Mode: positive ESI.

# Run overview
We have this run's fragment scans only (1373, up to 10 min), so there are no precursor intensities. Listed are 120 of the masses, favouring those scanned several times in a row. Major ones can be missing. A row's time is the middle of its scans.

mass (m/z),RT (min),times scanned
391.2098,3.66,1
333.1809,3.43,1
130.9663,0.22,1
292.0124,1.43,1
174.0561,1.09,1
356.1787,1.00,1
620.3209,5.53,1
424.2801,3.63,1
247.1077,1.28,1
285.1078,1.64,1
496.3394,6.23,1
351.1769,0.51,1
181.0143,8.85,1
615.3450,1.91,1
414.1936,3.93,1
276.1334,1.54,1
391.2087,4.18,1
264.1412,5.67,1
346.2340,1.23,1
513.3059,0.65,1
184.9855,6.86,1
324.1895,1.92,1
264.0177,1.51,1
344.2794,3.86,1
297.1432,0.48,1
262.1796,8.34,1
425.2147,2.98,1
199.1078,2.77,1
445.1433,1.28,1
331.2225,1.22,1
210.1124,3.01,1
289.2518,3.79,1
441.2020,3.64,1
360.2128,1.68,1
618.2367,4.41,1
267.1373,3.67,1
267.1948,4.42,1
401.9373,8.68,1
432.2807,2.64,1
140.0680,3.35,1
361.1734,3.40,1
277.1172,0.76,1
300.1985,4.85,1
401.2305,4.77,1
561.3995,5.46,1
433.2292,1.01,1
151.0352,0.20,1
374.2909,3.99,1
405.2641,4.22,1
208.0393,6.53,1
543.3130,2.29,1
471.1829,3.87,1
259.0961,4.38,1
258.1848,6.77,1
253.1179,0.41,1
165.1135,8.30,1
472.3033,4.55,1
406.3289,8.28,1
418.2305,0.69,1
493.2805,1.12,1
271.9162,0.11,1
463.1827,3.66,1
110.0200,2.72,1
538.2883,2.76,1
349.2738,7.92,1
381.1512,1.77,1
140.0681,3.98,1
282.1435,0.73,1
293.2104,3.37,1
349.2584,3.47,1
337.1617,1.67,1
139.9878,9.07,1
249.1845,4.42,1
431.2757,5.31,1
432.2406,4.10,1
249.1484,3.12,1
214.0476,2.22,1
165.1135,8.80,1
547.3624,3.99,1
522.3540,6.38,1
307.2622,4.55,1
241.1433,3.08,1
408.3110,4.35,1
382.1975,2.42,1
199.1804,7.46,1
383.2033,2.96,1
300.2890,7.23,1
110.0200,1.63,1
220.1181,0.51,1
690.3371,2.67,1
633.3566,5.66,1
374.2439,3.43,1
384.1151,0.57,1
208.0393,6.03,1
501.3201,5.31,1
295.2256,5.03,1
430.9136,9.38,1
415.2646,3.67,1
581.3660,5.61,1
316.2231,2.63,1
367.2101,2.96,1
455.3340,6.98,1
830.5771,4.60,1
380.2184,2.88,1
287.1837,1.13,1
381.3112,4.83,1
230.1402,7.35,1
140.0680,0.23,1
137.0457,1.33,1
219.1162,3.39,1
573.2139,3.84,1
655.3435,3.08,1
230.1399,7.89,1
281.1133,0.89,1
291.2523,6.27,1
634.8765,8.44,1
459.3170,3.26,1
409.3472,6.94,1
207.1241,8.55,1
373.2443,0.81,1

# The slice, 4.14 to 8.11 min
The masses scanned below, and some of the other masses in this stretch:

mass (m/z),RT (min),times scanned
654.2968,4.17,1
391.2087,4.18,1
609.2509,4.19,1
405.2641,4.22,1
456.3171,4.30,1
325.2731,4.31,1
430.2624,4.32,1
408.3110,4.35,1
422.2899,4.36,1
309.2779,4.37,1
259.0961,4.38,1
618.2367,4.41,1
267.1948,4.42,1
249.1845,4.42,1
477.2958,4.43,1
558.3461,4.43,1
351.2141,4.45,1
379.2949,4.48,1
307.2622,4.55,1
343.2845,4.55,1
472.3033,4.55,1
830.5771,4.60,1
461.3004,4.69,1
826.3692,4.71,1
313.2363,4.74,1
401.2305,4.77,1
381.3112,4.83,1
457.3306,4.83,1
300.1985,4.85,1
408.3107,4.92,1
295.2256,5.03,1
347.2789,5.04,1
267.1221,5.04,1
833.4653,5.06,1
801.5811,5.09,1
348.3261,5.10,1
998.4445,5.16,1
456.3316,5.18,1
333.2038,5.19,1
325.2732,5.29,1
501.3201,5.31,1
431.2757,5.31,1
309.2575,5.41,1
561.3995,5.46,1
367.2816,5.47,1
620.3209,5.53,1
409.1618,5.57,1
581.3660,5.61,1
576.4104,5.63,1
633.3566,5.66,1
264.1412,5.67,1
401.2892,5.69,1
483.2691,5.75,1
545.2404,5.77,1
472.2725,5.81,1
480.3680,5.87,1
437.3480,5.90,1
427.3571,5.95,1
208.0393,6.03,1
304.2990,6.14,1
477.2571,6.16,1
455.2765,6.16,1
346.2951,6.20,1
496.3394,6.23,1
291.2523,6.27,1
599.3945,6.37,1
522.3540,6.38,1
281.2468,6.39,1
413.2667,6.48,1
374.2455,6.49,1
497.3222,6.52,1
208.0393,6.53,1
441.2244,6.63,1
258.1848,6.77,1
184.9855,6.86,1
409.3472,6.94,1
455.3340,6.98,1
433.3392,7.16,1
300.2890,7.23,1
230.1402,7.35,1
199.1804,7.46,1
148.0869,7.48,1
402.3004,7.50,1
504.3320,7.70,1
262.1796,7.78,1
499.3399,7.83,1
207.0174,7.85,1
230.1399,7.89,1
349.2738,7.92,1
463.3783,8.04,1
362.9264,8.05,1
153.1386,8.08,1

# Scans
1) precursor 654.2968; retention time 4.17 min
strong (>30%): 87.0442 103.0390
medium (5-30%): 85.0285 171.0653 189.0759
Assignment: Ion formula probably C28H48NO16+. (p = 0.50)

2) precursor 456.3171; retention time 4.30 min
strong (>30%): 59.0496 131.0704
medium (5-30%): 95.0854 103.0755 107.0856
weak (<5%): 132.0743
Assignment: C21H46NO9+; most likely C21H42O9 as [M+NH4]+. No structure assigned. This scan alone may not settle the call. (p = 0.87).
Ranked candidates for C21H42O9 [M+NH4]+: CC(O)COC(C)COC(C)COC(C)COC(C)COC(C)COC(C)C(=O)O (in silico) 13%; CC(O)COC(C)COC(C)COC(C)COC(C)COC(C)COCCC(=O)O 4%; other 83%

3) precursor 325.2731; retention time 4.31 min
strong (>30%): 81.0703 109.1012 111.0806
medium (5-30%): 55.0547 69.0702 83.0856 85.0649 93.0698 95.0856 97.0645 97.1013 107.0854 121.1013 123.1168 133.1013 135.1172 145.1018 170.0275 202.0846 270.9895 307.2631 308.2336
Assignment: C20H37O3+; most likely C20H36O3 as [M+H]+. No structure assigned. (p = 0.81)

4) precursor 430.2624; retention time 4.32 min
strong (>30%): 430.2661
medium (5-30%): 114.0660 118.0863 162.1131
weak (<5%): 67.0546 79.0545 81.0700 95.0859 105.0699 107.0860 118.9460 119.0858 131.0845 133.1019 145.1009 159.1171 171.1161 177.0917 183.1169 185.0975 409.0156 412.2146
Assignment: Small ions: 162.1131 C7H16NO3+, 118.0863 C5H12NO2+, 114.0660 C4H8N3O+, 95.0859 C7H11+, 67.0546 C5H7+.

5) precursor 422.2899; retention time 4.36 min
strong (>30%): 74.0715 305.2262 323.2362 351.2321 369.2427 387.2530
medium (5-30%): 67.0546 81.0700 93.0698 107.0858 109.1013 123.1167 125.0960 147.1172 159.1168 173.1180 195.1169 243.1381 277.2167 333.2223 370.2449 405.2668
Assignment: Composition C24H40NO5+; not identified further. (p = 1.00) Class: Steroids and steroid derivatives.

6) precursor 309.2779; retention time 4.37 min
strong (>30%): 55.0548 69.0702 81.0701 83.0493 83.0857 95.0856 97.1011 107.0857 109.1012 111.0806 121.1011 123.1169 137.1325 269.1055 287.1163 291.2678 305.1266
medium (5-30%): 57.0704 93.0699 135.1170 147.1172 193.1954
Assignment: Composition C20H37O2+; not identified further. (p = 0.91)

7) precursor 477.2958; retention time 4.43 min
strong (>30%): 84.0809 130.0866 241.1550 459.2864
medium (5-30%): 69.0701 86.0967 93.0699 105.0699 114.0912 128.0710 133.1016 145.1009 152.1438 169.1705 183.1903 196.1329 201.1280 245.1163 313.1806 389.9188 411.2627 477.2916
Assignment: Composition C26H41N2O6+; not identified further. (p = 0.98)

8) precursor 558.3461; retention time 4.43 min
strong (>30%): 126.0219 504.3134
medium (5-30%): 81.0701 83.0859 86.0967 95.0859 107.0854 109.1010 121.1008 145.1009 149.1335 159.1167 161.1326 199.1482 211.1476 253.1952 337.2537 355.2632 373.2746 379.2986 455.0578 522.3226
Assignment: Precursor loses 3 H2O to 504.3134. C29H52NO7S+; most likely C29H51NO7S as [M+H]+. No structure assigned. (p = 0.75).
Ranked candidates for C29H51NO7S [M+H]+: CC(CCCC(C)C1CCC2C3C(O)CC4CC(O)CCC4(C)C3CC(O)C12C)C(=O)NCCS(=O)(=O)O 29%; CC(CCCC(C)C1CCC2C3C(O)CC4CC(O)CC(O)C4(C)C3CCC12C)C(=O)NCCS(=O)(=O)O 8%; CC(C)C(CS(=O)(=O)O)NC(=O)CCC(C)C1CCC2C3C(O)CC4CC(O)CCC4(C)C3CC(O)C12C 3%; other 60%

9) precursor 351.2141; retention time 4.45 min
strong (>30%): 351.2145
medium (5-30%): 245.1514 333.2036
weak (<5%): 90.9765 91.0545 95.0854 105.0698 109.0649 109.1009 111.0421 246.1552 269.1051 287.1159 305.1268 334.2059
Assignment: C18H32NaO5+; most likely C18H32O5 as [M+Na]+. No structure assigned. (p = 0.98)

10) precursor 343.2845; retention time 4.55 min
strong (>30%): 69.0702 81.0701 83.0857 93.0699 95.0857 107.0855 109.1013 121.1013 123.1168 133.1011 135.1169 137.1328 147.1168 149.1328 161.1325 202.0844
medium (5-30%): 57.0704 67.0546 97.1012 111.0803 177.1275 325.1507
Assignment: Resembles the [M+H]+ spectrum of FA 18:1;O2 (m/z 315.2530); the precursor differs by +C2H4. 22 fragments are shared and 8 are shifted. Ion C20H39O4+, neutral C20H38O4. Treat the relationship as a lead only.

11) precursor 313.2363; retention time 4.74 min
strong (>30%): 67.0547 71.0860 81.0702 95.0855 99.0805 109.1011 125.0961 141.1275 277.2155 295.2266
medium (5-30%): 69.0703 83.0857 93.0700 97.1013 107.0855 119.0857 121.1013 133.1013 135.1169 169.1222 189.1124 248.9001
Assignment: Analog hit: FA 18:2;O | [M+H]+ | delta +15.9949 | +O. (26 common, 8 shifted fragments) So [M+H]+ of C18H32O4. The formula is firmer than the structure.

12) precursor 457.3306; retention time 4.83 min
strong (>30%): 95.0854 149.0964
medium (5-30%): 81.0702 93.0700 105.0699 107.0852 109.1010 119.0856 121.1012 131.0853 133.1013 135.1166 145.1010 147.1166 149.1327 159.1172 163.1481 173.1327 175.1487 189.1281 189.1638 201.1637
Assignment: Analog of Methyl glycyrrhetinate (COC(=O)C1(C)CCC2(C)CCC3(C)C(=CC(=O)C4C5(C)CCC(O)C(C)(C)C5CCC43C)C2C1); mass difference -28.0313, -C2H4. (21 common, 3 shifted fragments) So [M+H]+ of C29H44O4. Treat the relationship as a lead only.

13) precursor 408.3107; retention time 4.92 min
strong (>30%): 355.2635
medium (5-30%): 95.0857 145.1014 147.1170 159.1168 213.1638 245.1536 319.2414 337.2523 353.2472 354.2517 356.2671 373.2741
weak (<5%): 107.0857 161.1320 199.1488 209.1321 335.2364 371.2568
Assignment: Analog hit: ChenoDeoxyCholic acid | CC(CCC(=O)O)C1CCC2C3C(O)CC4CC(O)CCC4(C)C3CCC12C | [M+NH4]+ | delta -2.0157 | -H2. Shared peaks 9, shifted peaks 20. Likely C24H38O4, observed as [M+NH4]+. Likely change: two fewer hydrogens (one more ring or double bond). Treat the relationship as a lead only.

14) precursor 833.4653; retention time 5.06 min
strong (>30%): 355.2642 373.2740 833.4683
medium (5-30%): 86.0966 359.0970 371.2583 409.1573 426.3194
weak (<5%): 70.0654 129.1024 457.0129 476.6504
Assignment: C43H70NaO14+; most likely C43H70O14 as [M+Na]+. No structure assigned. (p = 0.92) Class: Prenol lipids. Another ion of the same compound would help confirm this.

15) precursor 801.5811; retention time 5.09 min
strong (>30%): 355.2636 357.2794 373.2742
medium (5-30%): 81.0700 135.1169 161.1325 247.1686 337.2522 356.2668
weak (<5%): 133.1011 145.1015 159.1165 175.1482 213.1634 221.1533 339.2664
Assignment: Small ions: 161.1325 C12H17+, 135.1169 C10H15+, 81.0700 C6H9+.

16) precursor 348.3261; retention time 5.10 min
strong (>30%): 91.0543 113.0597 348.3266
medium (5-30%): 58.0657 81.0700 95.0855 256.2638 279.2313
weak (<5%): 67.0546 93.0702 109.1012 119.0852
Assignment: C23H42NO+; most likely C23H42NO as [M]+. No structure assigned. (p = 0.97). Class: Benzene and substituted derivatives.
Ranked candidates for C23H42NO [M]+: C[N+](C)(CCCCCCCCCCCCCCO)Cc1ccccc1 (in silico) 20%; other 80%

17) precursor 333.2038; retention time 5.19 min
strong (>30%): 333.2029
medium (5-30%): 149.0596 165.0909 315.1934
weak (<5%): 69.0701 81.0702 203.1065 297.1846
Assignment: Composition C18H30NaO4+; not identified further. Another ion of the same compound would help confirm this. (p = 0.93)

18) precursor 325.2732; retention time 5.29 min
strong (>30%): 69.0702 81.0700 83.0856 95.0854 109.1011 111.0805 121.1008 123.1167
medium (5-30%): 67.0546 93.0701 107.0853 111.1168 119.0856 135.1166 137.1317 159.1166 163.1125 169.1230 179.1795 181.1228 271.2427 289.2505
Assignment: Composition C20H37O3+; not identified further. (p = 0.99)

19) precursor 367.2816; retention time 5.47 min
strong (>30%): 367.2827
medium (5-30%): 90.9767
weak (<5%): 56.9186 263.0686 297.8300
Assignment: Ion formula probably C20H40NaO4+. Another ion of the same compound would help confirm this.

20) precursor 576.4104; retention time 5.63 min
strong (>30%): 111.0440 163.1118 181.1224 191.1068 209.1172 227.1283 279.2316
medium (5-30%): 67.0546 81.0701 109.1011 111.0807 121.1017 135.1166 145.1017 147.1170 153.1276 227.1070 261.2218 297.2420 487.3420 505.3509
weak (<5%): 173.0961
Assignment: C30H58NO9+; most likely C30H54O9 as [M+NH4]+. No structure assigned. (p = 0.98)

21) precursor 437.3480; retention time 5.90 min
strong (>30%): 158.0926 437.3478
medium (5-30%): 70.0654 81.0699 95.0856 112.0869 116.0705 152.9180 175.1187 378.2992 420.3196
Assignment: C24H44N4O3, [M+H]+: FA 18:2 amide of arginine or an isomer (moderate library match). The chain is known only by its carbons and double bonds. (N-acyl amide)

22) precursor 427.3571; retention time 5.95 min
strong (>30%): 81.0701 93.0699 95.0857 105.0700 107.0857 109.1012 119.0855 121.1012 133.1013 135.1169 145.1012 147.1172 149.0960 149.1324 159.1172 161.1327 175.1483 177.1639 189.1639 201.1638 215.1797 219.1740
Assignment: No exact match. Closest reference: 3-Hydroxy-11-ursen-28,13-olide, CC1CCC23CCC4(C)C5(C)CCC6C(C)(C)C(O)CCC6(C)C5C=CC4(OC2=O)C3C1C ([M+H]+ 455.3520), shifted by -27.9949 (-CO). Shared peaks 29, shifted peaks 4. That gives C29H46O2 ([M+H]+). Treat the relationship as a lead only.

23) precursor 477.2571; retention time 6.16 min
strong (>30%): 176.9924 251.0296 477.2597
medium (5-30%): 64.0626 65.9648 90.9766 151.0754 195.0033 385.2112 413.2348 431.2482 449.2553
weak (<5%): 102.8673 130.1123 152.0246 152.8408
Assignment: C21H43NaO8P+; most likely C21H43O8P as [M+Na]+. No structure assigned. (p = 0.91) Class: Glycerophospholipids. Another ion of the same compound would help confirm this.

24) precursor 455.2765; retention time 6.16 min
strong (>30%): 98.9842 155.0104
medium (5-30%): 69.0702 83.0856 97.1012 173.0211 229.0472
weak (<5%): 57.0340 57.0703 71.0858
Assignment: Elutes with scan 23, and together they fit one molecule, C21H43O8P, as [M+Na]+ there and [M+H]+ here. Tentatively the lipid LPG O-15:1 (C21H43O8P, [M+H]+). (p = 0.51)

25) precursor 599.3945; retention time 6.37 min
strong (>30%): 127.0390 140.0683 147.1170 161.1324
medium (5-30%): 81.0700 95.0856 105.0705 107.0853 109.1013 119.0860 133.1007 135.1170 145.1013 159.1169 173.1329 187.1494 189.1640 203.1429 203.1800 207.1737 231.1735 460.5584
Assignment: Composition C36H55O7+; not identified further. (p = 0.95)

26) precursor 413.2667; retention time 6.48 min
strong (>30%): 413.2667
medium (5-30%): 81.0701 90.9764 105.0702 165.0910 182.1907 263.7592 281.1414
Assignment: Ion formula probably C26H37O4+. This scan alone may not settle the call.

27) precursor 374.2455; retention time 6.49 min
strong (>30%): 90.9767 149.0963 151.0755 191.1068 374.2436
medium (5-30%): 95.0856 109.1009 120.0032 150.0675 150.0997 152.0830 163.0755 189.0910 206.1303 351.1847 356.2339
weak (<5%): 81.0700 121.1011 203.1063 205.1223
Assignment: Small ions: 149.0963 C10H13O+, 109.1009 C8H13+, 95.0856 C7H11+. Candidate ion formulas, none certain: C19H37NO4P+ 0.41.

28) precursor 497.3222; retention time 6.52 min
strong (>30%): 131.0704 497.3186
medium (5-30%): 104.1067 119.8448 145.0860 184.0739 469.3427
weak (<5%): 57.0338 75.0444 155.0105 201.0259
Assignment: Small ions: 145.0860 C7H13O3+, 131.0704 C6H11O3+, 104.1067 C5H14NO+, 75.0444 C3H7O2+, 57.0338 C3H5O+. Possible markers: 104.1067 (choline). Candidate ion formulas, none certain: C26H45N2O7+ 0.18.

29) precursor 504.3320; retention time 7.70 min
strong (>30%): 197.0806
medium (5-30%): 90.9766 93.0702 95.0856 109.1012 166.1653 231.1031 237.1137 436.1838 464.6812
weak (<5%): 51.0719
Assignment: Composition C29H46NO6+; not identified further. (p = 0.97)

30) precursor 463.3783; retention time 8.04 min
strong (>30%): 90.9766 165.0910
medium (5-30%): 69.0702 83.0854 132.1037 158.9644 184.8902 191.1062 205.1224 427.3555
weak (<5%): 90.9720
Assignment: Tentatively Cc1c(C)c2c(c(C)c1O)CCC(C)(CCCC(C)CCCC(C)(O)CCCC(C)(C)O)O2 or a related isomer (C29H50O4, [M+H]+). (p = 0.50). Class: Prenol lipids.
Ranked candidates for C29H50O4 [M+H]+: Cc1c(C)c2c(c(C)c1O)CCC(C)(CCCC(C)CCCC(C)(O)CCCC(C)(C)O)O2 34%; CC1=C(C)C(=O)C(CCC(C)(O)CCCC(C)CCCC(C)CCCC(C)CO)=C(C)C1=O 6%; Cc1c(C)c2c(c(C)c1O)CCC(C)(CCCC(C)CC(O)CC(C)CCCC(C)(C)O)O2 6%; other 54%

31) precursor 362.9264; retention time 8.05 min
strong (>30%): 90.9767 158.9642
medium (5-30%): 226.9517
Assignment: Likely salt cluster ion. (p = 0.80)

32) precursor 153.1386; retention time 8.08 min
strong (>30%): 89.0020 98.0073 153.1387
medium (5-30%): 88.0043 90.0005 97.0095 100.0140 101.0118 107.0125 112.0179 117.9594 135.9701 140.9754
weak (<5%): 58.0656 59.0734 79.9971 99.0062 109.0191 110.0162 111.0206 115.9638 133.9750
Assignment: Ion formula probably C9H17N2+. Another ion of the same compound would help confirm this. Much of the strong signal is not assigned to this ion.

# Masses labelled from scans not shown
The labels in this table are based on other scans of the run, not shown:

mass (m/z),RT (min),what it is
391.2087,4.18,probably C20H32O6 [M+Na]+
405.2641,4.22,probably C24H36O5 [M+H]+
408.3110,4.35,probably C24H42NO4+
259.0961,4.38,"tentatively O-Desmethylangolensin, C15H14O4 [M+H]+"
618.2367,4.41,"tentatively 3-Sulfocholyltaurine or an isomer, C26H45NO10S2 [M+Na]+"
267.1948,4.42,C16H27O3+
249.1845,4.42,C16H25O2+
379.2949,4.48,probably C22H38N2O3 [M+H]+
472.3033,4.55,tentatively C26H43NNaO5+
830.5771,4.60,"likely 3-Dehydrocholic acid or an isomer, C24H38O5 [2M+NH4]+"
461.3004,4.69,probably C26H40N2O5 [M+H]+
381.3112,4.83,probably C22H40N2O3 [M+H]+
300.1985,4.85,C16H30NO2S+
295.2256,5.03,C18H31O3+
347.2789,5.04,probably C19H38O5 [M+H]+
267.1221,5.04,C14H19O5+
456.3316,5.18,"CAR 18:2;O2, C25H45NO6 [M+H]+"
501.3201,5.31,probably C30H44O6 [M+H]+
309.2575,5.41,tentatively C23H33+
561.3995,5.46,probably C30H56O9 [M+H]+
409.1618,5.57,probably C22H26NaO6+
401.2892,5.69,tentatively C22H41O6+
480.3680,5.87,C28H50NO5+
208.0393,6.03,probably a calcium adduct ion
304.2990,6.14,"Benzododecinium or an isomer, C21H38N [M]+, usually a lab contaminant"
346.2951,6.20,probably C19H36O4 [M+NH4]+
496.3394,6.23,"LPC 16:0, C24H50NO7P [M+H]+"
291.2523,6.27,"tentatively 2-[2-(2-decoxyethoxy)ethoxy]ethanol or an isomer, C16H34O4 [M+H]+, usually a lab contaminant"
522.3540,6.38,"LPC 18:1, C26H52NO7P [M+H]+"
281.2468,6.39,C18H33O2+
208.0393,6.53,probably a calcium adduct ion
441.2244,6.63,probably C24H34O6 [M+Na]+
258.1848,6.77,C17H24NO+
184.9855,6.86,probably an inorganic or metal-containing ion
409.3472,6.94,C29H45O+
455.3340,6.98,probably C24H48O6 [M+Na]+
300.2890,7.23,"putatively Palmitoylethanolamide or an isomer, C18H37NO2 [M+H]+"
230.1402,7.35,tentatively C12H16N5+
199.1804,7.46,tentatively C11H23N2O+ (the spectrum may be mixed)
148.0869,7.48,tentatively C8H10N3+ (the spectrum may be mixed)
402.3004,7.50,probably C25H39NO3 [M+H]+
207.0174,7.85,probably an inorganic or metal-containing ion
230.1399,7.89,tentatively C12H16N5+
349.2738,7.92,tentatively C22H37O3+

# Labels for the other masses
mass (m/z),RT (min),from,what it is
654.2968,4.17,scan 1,tentatively C28H48NO16+
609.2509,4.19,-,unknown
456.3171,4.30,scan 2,probably C21H42O9 [M+NH4]+
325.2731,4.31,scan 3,probably C20H36O3 [M+H]+
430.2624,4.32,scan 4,unknown
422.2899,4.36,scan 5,C24H40NO5+
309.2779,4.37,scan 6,C20H37O2+
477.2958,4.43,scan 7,C26H41N2O6+
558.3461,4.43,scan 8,probably C29H51NO7S [M+H]+
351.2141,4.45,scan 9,probably C18H32O5 [M+Na]+
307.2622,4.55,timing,probably [M+H-2H2O]+ of the molecule that gives 343.2845 (C20H38O4)
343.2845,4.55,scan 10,probably C20H38O4 [M+H]+
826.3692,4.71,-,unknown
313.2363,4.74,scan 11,probably C18H32O4 [M+H]+
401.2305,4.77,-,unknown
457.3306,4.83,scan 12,probably C29H44O4 [M+H]+
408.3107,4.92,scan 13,probably C24H38O4 [M+NH4]+
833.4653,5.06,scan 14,probably C43H70O14 [M+Na]+
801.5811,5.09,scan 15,unknown
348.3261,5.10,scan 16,probably C23H42NO [M]+
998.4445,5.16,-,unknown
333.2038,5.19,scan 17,probably C18H30NaO4+
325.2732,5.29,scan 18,C20H37O3+
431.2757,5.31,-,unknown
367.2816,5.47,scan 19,tentatively C20H40NaO4+
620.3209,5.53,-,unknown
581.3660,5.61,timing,probably [M+Na]+ of the molecule that gives 576.4104 (C30H54O9)
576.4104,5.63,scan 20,probably C30H54O9 [M+NH4]+
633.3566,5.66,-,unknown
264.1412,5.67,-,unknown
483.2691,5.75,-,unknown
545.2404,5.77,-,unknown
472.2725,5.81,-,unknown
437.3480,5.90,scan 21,"tentatively FA 18:2 amide of arginine or an isomer, C24H44N4O3 [M+H]+"
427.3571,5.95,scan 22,probably C29H46O2 [M+H]+
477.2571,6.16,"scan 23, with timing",probably [M+Na]+ of the molecule that gives 455.2765 (tentatively LPG O-15:1)
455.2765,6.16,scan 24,"tentatively LPG O-15:1, C21H43O8P [M+H]+"
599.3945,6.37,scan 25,C36H55O7+
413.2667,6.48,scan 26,tentatively C26H37O4+
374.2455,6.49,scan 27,unknown
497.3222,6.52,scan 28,unknown
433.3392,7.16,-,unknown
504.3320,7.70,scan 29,C29H46NO6+
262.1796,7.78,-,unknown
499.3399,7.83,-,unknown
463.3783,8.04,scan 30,"tentatively Cc1c(C)c2c(c(C)c1O)CCC(C)(CCCC(C)CCCC(C)(O)CCCC(C)(C)O)O2 or an isomer, C29H50O4 [M+H]+"
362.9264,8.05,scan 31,probably a salt cluster ion
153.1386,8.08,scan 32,tentatively C9H17N2+ (the spectrum may be mixed)

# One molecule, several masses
- At 4.55 min, 2 masses probably come from one molecule, C20H38O4: 343.2845 [M+H]+ and 307.2622 [M+H-2H2O]+.
- At 5.63 min, 2 masses probably come from one molecule, C30H54O9: 576.4104 [M+NH4]+ and 581.3660 [M+Na]+.
- At 6.16 min, 2 masses probably come from one molecule, tentatively LPG O-15:1 (C21H43O8P): 455.2765 [M+H]+ and 477.2571 [M+Na]+.